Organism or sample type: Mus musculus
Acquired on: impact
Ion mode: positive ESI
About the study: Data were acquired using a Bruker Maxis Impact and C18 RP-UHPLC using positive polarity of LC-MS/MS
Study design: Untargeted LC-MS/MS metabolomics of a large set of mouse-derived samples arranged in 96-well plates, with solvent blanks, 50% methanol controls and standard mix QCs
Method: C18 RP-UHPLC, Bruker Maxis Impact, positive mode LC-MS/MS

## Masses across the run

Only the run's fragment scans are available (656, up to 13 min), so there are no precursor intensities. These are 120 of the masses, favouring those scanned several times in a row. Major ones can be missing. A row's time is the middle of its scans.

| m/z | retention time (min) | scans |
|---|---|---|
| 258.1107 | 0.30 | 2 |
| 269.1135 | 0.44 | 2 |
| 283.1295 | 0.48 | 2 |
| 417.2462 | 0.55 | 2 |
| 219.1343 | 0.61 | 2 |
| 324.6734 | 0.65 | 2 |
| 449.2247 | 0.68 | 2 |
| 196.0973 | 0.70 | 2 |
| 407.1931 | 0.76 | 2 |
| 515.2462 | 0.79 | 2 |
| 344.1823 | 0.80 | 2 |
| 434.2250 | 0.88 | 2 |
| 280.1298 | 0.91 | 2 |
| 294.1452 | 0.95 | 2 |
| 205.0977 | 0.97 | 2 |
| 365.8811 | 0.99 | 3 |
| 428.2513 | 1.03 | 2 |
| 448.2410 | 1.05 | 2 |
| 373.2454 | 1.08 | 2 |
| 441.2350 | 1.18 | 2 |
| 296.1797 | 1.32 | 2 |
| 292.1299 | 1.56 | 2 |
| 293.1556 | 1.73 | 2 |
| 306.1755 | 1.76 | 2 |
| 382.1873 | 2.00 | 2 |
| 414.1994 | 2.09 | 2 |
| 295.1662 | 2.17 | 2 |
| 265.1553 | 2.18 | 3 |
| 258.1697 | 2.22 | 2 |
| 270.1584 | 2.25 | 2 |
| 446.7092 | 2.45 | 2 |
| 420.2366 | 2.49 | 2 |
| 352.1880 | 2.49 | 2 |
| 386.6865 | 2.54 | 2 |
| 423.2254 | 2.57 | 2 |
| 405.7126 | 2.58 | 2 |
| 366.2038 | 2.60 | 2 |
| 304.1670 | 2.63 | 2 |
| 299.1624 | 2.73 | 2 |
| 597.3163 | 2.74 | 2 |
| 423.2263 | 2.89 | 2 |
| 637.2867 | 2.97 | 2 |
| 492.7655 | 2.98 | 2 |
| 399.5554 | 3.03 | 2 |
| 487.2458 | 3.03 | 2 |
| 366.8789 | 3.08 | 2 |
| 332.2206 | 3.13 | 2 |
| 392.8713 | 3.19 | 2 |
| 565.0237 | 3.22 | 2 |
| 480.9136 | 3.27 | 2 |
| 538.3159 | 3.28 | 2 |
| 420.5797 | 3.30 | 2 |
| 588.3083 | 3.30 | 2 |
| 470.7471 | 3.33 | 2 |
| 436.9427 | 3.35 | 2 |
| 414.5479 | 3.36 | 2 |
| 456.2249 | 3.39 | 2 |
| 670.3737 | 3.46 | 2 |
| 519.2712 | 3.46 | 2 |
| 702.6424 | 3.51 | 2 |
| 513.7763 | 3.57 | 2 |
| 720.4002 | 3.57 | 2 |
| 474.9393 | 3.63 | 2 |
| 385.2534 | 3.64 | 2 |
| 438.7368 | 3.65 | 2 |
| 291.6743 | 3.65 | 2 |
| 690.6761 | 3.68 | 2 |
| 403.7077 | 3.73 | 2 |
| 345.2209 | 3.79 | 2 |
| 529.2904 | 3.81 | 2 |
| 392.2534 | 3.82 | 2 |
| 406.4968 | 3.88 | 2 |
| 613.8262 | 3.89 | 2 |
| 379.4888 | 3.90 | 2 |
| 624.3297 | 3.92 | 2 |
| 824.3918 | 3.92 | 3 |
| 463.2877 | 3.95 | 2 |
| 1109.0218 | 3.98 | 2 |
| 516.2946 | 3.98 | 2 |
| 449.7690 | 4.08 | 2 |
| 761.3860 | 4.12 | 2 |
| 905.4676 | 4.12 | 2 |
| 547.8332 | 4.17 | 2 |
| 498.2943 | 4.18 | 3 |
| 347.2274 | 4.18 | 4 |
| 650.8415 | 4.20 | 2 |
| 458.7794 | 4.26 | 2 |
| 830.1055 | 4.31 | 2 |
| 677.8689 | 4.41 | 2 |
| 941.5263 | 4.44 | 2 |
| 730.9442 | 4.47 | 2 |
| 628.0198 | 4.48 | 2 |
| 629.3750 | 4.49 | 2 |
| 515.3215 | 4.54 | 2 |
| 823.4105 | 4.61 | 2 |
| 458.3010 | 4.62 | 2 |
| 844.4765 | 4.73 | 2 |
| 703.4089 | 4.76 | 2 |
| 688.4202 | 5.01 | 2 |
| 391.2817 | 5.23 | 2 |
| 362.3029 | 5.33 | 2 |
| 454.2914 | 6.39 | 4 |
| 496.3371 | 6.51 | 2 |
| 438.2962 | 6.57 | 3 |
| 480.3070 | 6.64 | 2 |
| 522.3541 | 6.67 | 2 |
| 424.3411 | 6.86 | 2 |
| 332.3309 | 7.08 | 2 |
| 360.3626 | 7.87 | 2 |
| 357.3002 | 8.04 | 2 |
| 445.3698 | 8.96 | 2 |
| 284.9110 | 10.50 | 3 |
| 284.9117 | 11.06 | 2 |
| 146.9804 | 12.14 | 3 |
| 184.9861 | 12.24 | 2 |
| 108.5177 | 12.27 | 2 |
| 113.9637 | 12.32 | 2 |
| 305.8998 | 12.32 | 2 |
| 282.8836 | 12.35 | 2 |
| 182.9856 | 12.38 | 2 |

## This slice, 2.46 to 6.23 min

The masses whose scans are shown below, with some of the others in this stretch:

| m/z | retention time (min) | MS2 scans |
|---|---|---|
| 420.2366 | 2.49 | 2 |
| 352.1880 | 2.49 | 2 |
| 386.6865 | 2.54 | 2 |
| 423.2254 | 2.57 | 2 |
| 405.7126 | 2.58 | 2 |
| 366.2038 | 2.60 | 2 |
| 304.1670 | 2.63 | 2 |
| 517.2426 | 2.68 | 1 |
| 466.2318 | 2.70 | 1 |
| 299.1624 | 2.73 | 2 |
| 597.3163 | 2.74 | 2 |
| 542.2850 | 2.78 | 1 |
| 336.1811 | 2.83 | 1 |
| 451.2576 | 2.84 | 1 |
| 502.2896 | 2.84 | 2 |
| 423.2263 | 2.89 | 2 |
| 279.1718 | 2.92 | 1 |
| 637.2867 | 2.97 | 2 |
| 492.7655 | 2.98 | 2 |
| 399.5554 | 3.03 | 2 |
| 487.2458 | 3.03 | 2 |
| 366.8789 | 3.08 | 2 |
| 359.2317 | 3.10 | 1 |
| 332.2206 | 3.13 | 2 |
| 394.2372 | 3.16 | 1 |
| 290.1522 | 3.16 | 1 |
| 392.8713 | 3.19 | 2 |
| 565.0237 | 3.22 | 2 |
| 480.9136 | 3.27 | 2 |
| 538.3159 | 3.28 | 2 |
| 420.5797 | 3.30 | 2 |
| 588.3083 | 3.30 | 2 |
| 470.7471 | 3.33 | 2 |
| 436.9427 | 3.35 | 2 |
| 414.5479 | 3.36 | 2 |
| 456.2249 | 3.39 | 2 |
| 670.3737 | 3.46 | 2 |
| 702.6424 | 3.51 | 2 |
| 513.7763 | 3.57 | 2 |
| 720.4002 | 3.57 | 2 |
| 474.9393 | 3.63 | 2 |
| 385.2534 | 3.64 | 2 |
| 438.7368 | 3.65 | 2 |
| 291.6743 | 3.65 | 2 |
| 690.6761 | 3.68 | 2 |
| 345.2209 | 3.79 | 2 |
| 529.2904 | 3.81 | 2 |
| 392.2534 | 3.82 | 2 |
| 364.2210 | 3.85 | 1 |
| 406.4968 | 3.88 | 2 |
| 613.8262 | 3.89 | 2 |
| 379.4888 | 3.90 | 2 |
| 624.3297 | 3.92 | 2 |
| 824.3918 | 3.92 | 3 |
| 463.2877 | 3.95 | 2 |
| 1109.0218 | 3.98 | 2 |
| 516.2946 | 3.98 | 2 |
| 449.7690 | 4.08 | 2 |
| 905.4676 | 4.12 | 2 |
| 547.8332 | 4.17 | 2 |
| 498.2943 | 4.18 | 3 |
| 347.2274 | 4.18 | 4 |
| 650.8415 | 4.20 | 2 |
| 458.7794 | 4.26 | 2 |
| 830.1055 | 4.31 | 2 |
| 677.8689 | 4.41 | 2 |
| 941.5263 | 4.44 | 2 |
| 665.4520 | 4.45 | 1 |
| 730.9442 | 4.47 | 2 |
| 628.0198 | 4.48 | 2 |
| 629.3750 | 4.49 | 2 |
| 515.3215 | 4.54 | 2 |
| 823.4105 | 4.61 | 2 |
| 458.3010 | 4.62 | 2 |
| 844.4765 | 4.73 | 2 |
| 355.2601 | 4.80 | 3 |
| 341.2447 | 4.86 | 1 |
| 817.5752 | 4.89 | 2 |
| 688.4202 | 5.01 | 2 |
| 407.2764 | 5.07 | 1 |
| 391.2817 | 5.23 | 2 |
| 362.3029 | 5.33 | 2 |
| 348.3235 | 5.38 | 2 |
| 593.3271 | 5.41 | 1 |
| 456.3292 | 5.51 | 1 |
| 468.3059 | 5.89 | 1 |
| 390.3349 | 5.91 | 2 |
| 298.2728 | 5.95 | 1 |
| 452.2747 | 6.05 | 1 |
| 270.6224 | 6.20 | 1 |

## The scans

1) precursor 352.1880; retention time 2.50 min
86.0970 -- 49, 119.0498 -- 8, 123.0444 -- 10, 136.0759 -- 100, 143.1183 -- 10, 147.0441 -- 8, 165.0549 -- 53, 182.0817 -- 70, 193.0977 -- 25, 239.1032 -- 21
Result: [M+H]+ of C17H25N3O5; a weak lead is Leu-Gly-Tyr, CC(C)CC(N)C(=O)NCC(=O)NC(Cc1ccc(O)cc1)C(=O)O or something close to it. Class: Polypeptides.
Assigned peaks:
239.1032 C11H15N2O4+
193.0977 C10H13N2O2+
182.0817 C9H12NO3+
165.0549 C9H9O3+
147.0441 C9H7O2+
143.1183 C7H15N2O+
136.0759 C8H10NO+
123.0444 C7H7O2+
119.0498 C8H7O+
86.0970 C5H12N+

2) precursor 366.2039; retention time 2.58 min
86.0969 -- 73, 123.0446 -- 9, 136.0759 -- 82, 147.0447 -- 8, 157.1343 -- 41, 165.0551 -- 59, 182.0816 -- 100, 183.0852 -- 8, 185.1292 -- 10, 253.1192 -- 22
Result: Likely formula C18H27N3O5 ([M+H]+, ion C18H28N3O5+). Class: Polypeptides. A better scan would help confirm this.
Assigned peaks:
185.1292 C9H17N2O2+
182.0816 C9H12NO3+
165.0551 C9H9O3+
157.1343 C8H17N2O+
147.0447 C9H7O2+
136.0759 C8H10NO+
123.0446 C7H7O2+
86.0969 C5H12N+
Structure candidates for C18H27N3O5 [M+H]+, most likely first:
Ile-Ala-Tyr, CCC(C)C(N)C(=O)NC(C)C(=O)NC(Cc1ccc(O)cc1)C(=O)O 6%
Leu-Ala-Tyr, CC(C)CC(N)C(=O)NC(C)C(=O)NC(Cc1ccc(O)cc1)C(=O)O 5%
other 89%

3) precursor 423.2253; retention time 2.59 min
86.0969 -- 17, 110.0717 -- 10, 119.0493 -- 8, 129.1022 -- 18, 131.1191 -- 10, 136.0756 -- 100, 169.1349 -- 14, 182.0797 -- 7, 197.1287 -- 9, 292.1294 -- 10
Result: [M+H]+ of C20H30N4O6; a weak lead is Tyr-Leu-Gln, CC(C)CC(NC(=O)C(N)Cc1ccc(O)cc1)C(=O)NC(CCC(N)=O)C(=O)O or something close to it.
Assigned peaks:
197.1287 C10H17N2O2+
182.0797 C9H12NO3+
169.1349 C9H17N2O+
136.0756 C8H10NO+
131.1191 C6H15N2O+
119.0493 C8H7O+
110.0717 C5H8N3+
86.0969 C5H12N+

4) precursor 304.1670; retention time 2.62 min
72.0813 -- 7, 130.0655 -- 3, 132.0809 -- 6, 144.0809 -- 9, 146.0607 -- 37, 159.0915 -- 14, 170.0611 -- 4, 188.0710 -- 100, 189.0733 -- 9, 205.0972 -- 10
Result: [M+H]+ of C16H21N3O3; a weak lead is Val-trp, CC(C)C(N)C(=O)NC(Cc1c[nH]c2ccccc12)C(=O)O or something close to it. Class: Carboxylic acids and derivatives.
Assigned peaks:
205.0972 C11H13N2O2+ (C5H9NO lost)
188.0710 C11H10NO2+
170.0611 C11H8NO+
159.0915 C10H11N2+
146.0607 C9H8NO+
144.0809 C10H10N+
132.0809 C9H10N+
72.0813 C4H10N+

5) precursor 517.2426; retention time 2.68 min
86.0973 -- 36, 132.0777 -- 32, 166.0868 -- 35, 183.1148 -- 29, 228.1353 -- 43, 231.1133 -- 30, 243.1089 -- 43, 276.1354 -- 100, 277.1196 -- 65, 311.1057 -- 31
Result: Likely formula C24H32N6O7 ([M+H]+, ion C24H33N6O7+). Class: Polypeptides. A better scan would help confirm this.
Assigned peaks:
243.1089 C9H15N4O4+
231.1133 C13H15N2O2+
183.1148 C14H15+
166.0868 C9H12NO2+
86.0973 C5H12N+
Structure candidates for C24H32N6O7 [M+H]+, most likely first:
CC(NC(=O)CNC(=O)C(CO)NC(=O)C1CCCN1)C(=O)NC(Cc1c[nH]c2ccccc12)C(=O)O (in silico) 19%
other 81%

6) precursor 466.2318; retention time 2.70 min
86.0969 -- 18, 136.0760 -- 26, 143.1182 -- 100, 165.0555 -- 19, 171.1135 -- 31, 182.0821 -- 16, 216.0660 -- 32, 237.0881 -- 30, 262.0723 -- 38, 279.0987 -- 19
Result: Likely formula C21H31N5O7 ([M+H]+, ion C21H32N5O7+). Class: Polypeptides. A better scan would help confirm this.
Assigned peaks:
262.0723 C13H12NO5+
216.0660 C12H10NO3+
182.0821 C9H12NO3+
171.1135 C8H15N2O2+
165.0555 C9H9O3+
143.1182 C7H15N2O+
136.0760 C8H10NO+
86.0969 C5H12N+
Structure candidates for C21H31N5O7 [M+H]+, most likely first:
CC(C)CC(NC(=O)CN)C(=O)NC(CC(N)=O)C(=O)NC(Cc1ccc(O)cc1)C(=O)O (in silico) 14%
CCC(C)C(NC(=O)CN)C(=O)NC(CC(N)=O)C(=O)NC(Cc1ccc(O)cc1)C(=O)O (in silico) 3%
other 83%

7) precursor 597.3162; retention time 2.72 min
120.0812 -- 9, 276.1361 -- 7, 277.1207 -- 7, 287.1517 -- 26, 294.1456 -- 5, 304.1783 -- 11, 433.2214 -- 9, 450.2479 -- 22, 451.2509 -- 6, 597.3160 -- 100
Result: Likely formula C29H40N8O6 ([M+H]+, ion C29H41N8O6+). Class: Polypeptides. A better scan would help confirm this.
Structure candidates for C29H40N8O6 [M+H]+, most likely first:
N=C(N)NCCCC(NC(=O)C(N)Cc1ccccc1)C(=O)NC(CCC(N)=O)C(=O)NC(Cc1ccccc1)C(=O)O (in silico) 19%
other 81%

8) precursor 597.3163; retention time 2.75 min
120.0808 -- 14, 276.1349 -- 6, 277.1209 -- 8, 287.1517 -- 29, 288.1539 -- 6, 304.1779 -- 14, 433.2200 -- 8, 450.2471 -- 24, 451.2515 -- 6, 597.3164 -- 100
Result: Likely formula C29H40N8O6 ([M+H]+, ion C29H41N8O6+). Class: Polypeptides.
Structure candidates for C29H40N8O6 [M+H]+, most likely first:
N=C(N)NCCCC(NC(=O)C(N)Cc1ccccc1)C(=O)NC(CCC(N)=O)C(=O)NC(Cc1ccccc1)C(=O)O (in silico) 23%
other 77%

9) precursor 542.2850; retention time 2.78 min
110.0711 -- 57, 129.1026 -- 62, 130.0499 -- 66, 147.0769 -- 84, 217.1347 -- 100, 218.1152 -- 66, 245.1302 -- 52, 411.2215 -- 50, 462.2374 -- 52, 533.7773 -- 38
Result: Best ion formula, uncertain: C24H40N5O9+. A better scan would help confirm this.
Assigned peaks:
462.2374 C22H32N5O6+
411.2215 C19H31N4O6+
217.1347 C13H17N2O+
147.0769 C5H11N2O3+
130.0499 C5H8NO3+
110.0711 C5H8N3+

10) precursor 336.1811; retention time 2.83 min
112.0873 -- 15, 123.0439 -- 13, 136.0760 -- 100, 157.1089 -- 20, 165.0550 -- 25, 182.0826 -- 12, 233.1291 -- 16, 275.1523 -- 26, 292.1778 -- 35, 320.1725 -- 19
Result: Likely formula C18H25NO5 ([M+H]+, ion C18H26NO5+).
Assigned peaks:
182.0826 C9H12NO3+
165.0550 C9H9O3+
136.0760 C8H10NO+
123.0439 C7H7O2+

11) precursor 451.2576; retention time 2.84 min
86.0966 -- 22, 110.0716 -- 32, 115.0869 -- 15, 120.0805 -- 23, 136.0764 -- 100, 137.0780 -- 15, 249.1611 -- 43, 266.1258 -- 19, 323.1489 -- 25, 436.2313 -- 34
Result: Likely formula C22H34N4O6 ([M+H]+, ion C22H35N4O6+). Class: Polypeptides. A better scan would help confirm this.
Assigned peaks:
323.1489 C17H23O6+
136.0764 C8H10NO+
115.0869 C5H11N2O+
110.0716 C5H8N3+
86.0966 C5H12N+

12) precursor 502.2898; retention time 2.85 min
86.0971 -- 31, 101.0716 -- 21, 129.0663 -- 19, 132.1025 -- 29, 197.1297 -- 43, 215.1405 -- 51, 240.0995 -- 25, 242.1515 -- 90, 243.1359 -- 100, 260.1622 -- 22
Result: Ion formula C22H40N5O8+; adduct and structure open.
Assigned peaks:
132.1025 C6H14NO2+
129.0663 C5H9N2O2+
101.0716 C4H9N2O+
86.0971 C5H12N+

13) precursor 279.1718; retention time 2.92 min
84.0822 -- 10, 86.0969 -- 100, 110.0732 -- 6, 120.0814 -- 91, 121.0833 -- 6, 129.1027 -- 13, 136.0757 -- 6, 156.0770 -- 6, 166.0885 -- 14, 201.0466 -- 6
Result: Best ion formula, uncertain: C15H23N2O3+. A better scan would help confirm this.
Assigned peaks:
136.0757 C8H10NO+
86.0969 C5H12N+
84.0822 C5H10N+
Structure candidates for C15H22N2O3 [M+H]+, most likely first:
H-Leu-Phe-OH, CC(C)CC(N)C(=O)NC(Cc1ccccc1)C(=O)O 15%
H-Ile-Phe, CCC(C)C(N)C(=O)NC(Cc1ccccc1)C(=O)O 5%
other 80%

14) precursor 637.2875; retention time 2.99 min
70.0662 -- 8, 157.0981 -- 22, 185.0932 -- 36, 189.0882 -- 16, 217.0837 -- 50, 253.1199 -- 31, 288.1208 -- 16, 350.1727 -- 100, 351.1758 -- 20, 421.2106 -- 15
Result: Likely formula C28H40N6O11 ([M+H]+, ion C28H41N6O11+). Class: Polypeptides.
Assigned peaks:
185.0932 C8H13N2O3+
157.0981 C7H13N2O2+
70.0662 C4H8N+
Structure candidates for C28H40N6O11 [M+H]+, most likely first:
CC(NC(=O)C(CC(=O)O)NC(=O)C(N)C(C)O)C(=O)N1CCCC1C(=O)NC(CO)C(=O)NC(Cc1ccccc1)C(=O)O (in silico) 10%
other 90%

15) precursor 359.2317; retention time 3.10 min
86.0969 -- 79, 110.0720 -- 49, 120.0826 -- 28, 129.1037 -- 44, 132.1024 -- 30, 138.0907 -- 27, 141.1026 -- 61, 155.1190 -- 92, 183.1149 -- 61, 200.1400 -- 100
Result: Likely formula C16H30N4O5 ([M+H]+, ion C16H31N4O5+). Class: Polypeptides.
Assigned peaks:
200.1400 C9H18N3O2+
183.1149 C14H15+
155.1190 C8H15N2O+
141.1026 C7H13N2O+
138.0907 C8H12NO+
132.1024 C6H14NO2+
110.0720 C5H8N3+
86.0969 C5H12N+

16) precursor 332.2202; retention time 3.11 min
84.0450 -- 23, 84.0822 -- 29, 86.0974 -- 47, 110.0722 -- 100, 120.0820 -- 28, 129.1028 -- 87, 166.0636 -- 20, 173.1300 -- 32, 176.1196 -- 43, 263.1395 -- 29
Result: Likely formula C15H29N3O5 ([M+H]+, ion C15H30N3O5+). A better scan would help confirm this.
Assigned peaks:
166.0636 C12H8N+
86.0974 C5H12N+
84.0822 C5H10N+
84.0450 C4H6NO+
Structure candidates for C15H29N3O5 [M+H]+, most likely first:
Ile-Ser-Ile, CCC(C)C(N)C(=O)NC(CO)C(=O)NC(C(=O)O)C(C)CC 7%
Leu-Ser-Leu, CC(C)CC(N)C(=O)NC(CO)C(=O)NC(CC(C)C)C(=O)O 4%
Ile-Ser-Leu, CCC(C)C(N)C(=O)NC(CO)C(=O)NC(CC(C)C)C(=O)O 3%
Leu-Ser-Ile, CCC(C)C(NC(=O)C(CO)NC(=O)C(N)CC(C)C)C(=O)O 3%
other 83%

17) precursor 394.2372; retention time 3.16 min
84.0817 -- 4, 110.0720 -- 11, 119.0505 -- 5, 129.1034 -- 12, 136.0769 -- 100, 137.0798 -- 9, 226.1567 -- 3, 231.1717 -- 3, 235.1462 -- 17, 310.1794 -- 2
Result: Likely formula C20H31N3O5 ([M+H]+, ion C20H32N3O5+).
Assigned peaks:
136.0769 C8H10NO+
119.0505 C8H7O+
110.0720 C5H8N3+
Structure candidates for C20H31N3O5 [M+H]+, most likely first:
Tyr-Val-Ile, CCC(C)C(NC(=O)C(NC(=O)C(N)Cc1ccc(O)cc1)C(C)C)C(=O)O 8%
Tyr-Val-Leu, CC(C)CC(NC(=O)C(NC(=O)C(N)Cc1ccc(O)cc1)C(C)C)C(=O)O 7%
other 85%

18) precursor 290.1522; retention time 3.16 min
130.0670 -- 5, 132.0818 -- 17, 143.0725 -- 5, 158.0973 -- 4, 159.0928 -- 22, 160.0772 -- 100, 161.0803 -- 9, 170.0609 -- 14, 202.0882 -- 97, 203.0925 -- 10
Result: [M+H]+ of C15H19N3O3; probably COC(=O)C(Cc1c[nH]c2ccccc12)NC(=O)C(C)N or a near isomer. Class: Carboxylic acids and derivatives.
Assigned peaks:
170.0609 C11H8NO+
160.0772 C10H10NO+
159.0928 C10H11N2+
132.0818 C9H10N+

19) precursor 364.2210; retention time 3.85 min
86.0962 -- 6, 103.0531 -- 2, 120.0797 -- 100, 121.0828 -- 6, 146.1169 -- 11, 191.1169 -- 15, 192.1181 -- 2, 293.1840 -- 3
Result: Likely formula C19H29N3O4 ([M+H]+, ion C19H30N3O4+). A better scan would help confirm this.
Assigned peaks:
191.1169 C11H15N2O+
146.1169 C7H16NO2+
86.0962 C5H12N+
Structure candidates for C19H29N3O4 [M+H]+, most likely first:
COC(=O)C(CC(C)C)NC(=O)C(Cc1ccccc1)NC(=O)C(C)N (in silico) 10%
other 90%

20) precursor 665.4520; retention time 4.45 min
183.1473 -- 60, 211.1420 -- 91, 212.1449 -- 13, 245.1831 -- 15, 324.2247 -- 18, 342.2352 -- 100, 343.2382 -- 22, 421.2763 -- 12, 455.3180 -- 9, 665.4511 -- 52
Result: Best ion formula, uncertain: C34H61N6O7+. A better scan would help confirm this.
Assigned peaks:
665.4511 C34H61N6O7+ (precursor)
245.1831 C12H25N2O3+

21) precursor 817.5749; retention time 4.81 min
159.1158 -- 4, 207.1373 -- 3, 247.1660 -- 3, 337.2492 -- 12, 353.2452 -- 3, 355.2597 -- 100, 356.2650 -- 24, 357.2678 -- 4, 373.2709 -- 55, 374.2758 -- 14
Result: Best ion formula, uncertain: C48H81O10+. A better scan would help confirm this.
Assigned peaks:
373.2709 C24H37O3+
355.2597 C24H35O2+
337.2492 C24H33O+
159.1158 C12H15+

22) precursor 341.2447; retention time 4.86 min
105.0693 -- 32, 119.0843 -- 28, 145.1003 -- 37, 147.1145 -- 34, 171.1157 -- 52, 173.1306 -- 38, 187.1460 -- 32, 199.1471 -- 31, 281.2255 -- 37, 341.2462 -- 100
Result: Likely formula C23H36O4 ([M+H-2H2O]+, ion C23H33O2+). Class: Steroids and steroid derivatives.
Assigned peaks:
341.2462 C23H33O2+ (precursor)
281.2255 C21H29+ (C2H4O2 lost)
199.1471 C15H19+
187.1460 C14H19+
173.1306 C13H17+
171.1157 C13H15+
145.1003 C11H13+
119.0843 C9H11+
105.0693 C8H9+
Structure candidates for C23H36O4 [M+H-2H2O]+, most likely first:
CC(CC(=O)O)C1CCC2C3C=CC4CC(O)CCC4(C)C3CC(O)C12C 8%
CC(CC(=O)O)C1C=CC2C3C(O)CC4CC(O)CCC4(C)C3CCC12C (in silico) 3%
other 89%

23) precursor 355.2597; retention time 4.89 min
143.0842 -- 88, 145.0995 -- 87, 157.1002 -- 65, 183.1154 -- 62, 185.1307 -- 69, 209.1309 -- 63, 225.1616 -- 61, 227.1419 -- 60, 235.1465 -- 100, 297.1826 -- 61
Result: Ion formula C24H35O2+; adduct and structure open. May be an in-source fragment.
Assigned peaks:
297.1826 C20H25O2+ (C4H10 lost)
227.1419 C16H19O+
225.1616 C17H21+
209.1309 C16H17+
185.1307 C14H17+
183.1154 C14H15+
157.1002 C12H13+
145.0995 C11H13+
143.0842 C11H11+

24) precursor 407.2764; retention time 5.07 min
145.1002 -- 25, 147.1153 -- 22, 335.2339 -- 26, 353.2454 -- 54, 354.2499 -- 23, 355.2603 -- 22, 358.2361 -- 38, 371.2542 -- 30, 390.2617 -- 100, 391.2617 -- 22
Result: Likely formula C24H38O5 ([M+H]+, ion C24H39O5+). Class: Steroids and steroid derivatives.
Assigned peaks:
371.2542 C24H35O3+ (2 H2O lost)
353.2454 C24H33O2+ (3 H2O lost)
335.2339 C24H31O+
147.1153 C11H15+
145.1002 C11H13+

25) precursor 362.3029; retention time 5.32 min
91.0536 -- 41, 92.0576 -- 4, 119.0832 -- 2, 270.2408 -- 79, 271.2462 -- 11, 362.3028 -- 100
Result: [M]+ of C23H40NO2; a weak lead is C[N+](C)(CCCCCCCCCCCCCC(=O)O)Cc1ccccc1 or something close to it.
Assigned peaks:
362.3028 C23H40NO2+ (precursor)
270.2408 C16H32NO2+ (C7H8 lost)
91.0536 C7H7+

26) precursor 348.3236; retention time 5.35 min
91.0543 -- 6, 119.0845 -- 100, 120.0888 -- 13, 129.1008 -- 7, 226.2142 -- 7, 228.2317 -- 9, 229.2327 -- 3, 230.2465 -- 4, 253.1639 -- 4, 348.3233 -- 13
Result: Ion formula C23H42NO+; adduct and structure open. Class: Benzene and substituted derivatives.
Assigned peaks:
348.3233 C23H42NO+ (precursor)
228.2317 C14H30NO+
226.2142 C14H28NO+
119.0845 C9H11+
91.0543 C7H7+

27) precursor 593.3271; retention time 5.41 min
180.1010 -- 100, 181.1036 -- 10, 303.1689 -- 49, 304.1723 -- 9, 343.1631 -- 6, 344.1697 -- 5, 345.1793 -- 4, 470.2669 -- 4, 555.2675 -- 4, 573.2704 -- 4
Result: Tentatively Urobilinogen, CCC1=C(C)C(Cc2[nH]c(Cc3[nH]c(CC4NC(=O)C(C)=C4CC)c(C)c3CCC(=O)O)c(CCC(=O)O)c2C)NC1=O (C33H44N4O6, [M+H]+). Class: Tetrapyrroles and derivatives.
Assigned peaks:
180.1010 C10H14NO2+
Structure candidates for C33H44N4O6 [M+H]+, most likely first:
Urobilinogen, CCC1=C(C)C(Cc2[nH]c(Cc3[nH]c(CC4NC(=O)C(C)=C4CC)c(C)c3CCC(=O)O)c(CCC(=O)O)c2C)NC1=O 64%
CCC1=C(C)C(Cc2[nH]c(Cc3[nH]c(CC4NC(=O)C(CC)=C4C)c(C)c3CCC(=O)O)c(CCC(=O)O)c2C)NC1=O 6%
other 30%

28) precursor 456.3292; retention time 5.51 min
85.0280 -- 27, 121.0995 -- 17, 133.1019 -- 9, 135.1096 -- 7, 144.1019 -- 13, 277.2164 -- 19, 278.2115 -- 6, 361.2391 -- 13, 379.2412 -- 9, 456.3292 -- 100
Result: Best ion formula, uncertain: C25H46NO6+.
Assigned peaks:
456.3292 C25H46NO6+ (precursor)
361.2391 C22H33O4+
278.2115 C17H28NO2+
277.2164 C18H29O2+
144.1019 C7H14NO2+
133.1019 C10H13+
121.0995 C9H13+
85.0280 C4H5O2+

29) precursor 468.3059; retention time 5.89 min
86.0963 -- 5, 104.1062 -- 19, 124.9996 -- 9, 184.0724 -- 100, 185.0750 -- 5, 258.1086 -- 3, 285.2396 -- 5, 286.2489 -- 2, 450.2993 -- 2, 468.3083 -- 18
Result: Best ion formula, uncertain: C22H47NO7P+. A better scan would help confirm this.
Assigned peaks:
468.3083 C22H47NO7P+ (precursor)
285.2396 C17H33O3+
184.0724 C5H15NO4P+
124.9996 C2H6O4P+
104.1062 C5H14NO+
86.0963 C5H12N+

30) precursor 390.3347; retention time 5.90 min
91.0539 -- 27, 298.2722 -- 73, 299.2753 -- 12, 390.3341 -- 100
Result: Likely formula C25H44NO2 ([M]+, ion C25H44NO2+).
Assigned peaks:
390.3341 C25H44NO2+ (precursor)
298.2722 C18H36NO2+ (C7H8 lost)
91.0539 C7H7+
Structure candidates for C25H44NO2 [M]+, most likely first:
C[N+](C)(CCCCCCCCCCCCCCCC(=O)O)Cc1ccccc1 (in silico) 18%
benzyl-bis(2-hydroxyethyl)-tetradec-13-enylazanium, C=CCCCCCCCCCCCC[N+](CCO)(CCO)Cc1ccccc1 7%
other 75%

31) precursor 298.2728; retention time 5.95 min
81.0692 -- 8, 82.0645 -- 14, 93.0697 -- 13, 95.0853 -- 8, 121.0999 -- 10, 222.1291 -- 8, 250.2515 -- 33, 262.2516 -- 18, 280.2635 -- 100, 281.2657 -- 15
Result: A weak lead: SPB 18:2;O2, C18H35NO2, [M+H]+.
Assigned peaks:
280.2635 C18H34NO+ (H2O lost)
262.2516 C18H32N+ (2 H2O lost)
250.2515 C17H32N+ (CH4O2 lost)
121.0999 C9H13+
95.0853 C7H11+
93.0697 C7H9+
82.0645 C5H8N+
81.0692 C6H9+

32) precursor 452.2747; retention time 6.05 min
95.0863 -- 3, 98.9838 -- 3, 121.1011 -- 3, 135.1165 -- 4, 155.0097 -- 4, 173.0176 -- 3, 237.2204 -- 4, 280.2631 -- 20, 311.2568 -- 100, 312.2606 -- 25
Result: Likely formula C21H42NO7P ([M+H]+, ion C21H43NO7P+). A better scan would help confirm this.
Assigned peaks:
311.2568 C19H35O3+
280.2631 C18H34NO+
237.2204 C16H29O+
155.0097 C3H8O5P+
135.1165 C10H15+

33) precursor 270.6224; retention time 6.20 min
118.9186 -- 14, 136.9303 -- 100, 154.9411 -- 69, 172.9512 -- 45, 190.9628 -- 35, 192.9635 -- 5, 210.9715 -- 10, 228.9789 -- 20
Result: Reads as inorganic or metal-containing ion.

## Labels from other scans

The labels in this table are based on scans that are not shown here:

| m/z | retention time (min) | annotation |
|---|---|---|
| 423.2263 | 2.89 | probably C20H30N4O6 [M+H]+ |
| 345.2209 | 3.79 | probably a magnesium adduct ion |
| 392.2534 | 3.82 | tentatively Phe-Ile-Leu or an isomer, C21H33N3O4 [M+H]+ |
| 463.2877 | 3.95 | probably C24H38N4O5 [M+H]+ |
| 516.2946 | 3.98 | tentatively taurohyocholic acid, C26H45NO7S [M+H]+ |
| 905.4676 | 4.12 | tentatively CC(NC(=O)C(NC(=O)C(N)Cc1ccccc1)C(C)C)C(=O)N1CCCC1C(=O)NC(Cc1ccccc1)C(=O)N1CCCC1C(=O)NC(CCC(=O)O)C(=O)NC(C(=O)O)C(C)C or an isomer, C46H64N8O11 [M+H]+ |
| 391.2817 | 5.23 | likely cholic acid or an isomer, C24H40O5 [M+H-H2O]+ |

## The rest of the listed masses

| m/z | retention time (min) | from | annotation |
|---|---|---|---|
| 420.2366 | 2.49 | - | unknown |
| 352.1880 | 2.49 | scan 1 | tentatively Leu-Gly-Tyr or an isomer, C17H25N3O5 [M+H]+ |
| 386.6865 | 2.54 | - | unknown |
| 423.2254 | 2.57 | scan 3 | tentatively Tyr-Leu-Gln or an isomer, C20H30N4O6 [M+H]+ |
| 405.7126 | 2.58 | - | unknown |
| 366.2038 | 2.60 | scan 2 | probably C18H27N3O5 [M+H]+ |
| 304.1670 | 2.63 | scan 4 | tentatively Val-trp or an isomer, C16H21N3O3 [M+H]+ |
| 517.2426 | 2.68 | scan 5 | probably C24H32N6O7 [M+H]+ |
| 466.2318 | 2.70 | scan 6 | probably C21H31N5O7 [M+H]+ |
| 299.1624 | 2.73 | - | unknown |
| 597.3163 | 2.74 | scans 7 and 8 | probably C29H40N8O6 [M+H]+ |
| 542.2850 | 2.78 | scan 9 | tentatively C24H40N5O9+ |
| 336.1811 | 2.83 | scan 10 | probably C18H25NO5 [M+H]+ |
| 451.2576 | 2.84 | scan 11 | probably C22H34N4O6 [M+H]+ |
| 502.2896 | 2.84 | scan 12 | C22H40N5O8+ |
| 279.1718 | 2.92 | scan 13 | tentatively C15H23N2O3+ |
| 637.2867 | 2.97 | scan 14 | probably C28H40N6O11 [M+H]+ |
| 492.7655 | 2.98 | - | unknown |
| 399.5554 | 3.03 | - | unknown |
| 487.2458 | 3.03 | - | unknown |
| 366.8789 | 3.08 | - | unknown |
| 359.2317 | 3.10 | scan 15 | probably C16H30N4O5 [M+H]+ |
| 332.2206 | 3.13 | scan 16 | probably C15H29N3O5 [M+H]+ |
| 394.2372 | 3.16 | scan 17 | probably C20H31N3O5 [M+H]+ |
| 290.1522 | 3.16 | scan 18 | likely COC(=O)C(Cc1c[nH]c2ccccc12)NC(=O)C(C)N or an isomer, C15H19N3O3 [M+H]+ |
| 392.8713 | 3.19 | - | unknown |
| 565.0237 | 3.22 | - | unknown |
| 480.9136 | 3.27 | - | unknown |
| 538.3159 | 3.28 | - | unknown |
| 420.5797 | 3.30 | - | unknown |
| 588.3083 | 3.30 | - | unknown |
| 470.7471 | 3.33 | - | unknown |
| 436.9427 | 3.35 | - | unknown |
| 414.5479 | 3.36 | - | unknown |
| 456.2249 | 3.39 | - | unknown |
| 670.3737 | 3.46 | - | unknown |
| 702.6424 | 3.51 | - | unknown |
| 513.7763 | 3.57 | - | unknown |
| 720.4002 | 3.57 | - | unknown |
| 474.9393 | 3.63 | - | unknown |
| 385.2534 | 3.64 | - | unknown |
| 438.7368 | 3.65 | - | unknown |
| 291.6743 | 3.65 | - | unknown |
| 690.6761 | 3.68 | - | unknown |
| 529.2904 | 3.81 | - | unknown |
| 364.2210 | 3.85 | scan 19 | probably C19H29N3O4 [M+H]+ |
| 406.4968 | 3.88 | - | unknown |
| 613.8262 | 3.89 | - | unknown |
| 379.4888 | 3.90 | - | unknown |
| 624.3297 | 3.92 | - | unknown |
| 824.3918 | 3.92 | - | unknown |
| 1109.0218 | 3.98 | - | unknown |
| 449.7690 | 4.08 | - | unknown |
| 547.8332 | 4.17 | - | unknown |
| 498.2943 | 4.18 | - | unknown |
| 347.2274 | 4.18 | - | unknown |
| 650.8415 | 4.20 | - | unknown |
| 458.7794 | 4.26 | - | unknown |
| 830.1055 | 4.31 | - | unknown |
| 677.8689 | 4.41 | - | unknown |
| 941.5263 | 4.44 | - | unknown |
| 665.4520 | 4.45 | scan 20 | tentatively C34H61N6O7+ |
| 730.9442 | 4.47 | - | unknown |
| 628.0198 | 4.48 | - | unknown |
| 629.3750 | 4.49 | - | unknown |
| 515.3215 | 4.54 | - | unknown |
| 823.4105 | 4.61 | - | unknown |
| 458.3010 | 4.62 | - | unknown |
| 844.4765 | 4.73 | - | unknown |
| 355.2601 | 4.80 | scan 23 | C24H35O2+ |
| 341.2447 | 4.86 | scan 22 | probably C23H36O4 [M+H-2H2O]+ |
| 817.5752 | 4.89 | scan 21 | tentatively C48H81O10+ |
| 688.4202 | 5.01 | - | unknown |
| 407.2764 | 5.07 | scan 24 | probably C24H38O5 [M+H]+ |
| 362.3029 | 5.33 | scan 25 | tentatively C[N+](C)(CCCCCCCCCCCCCC(=O)O)Cc1ccccc1 or an isomer, C23H40NO2 [M]+ |
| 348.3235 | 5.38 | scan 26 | C23H42NO+ |
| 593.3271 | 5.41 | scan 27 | tentatively Urobilinogen, C33H44N4O6 [M+H]+ |
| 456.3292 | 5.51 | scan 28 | tentatively C25H46NO6+ |
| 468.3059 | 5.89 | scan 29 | tentatively C22H47NO7P+ |
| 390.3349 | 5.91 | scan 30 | probably C25H44NO2 [M]+ |
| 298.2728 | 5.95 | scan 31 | tentatively SPB 18:2;O2, C18H35NO2 [M+H]+ |
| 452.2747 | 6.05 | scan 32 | probably C21H42NO7P [M+H]+ |
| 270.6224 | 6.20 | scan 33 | probably an inorganic or metal-containing ion |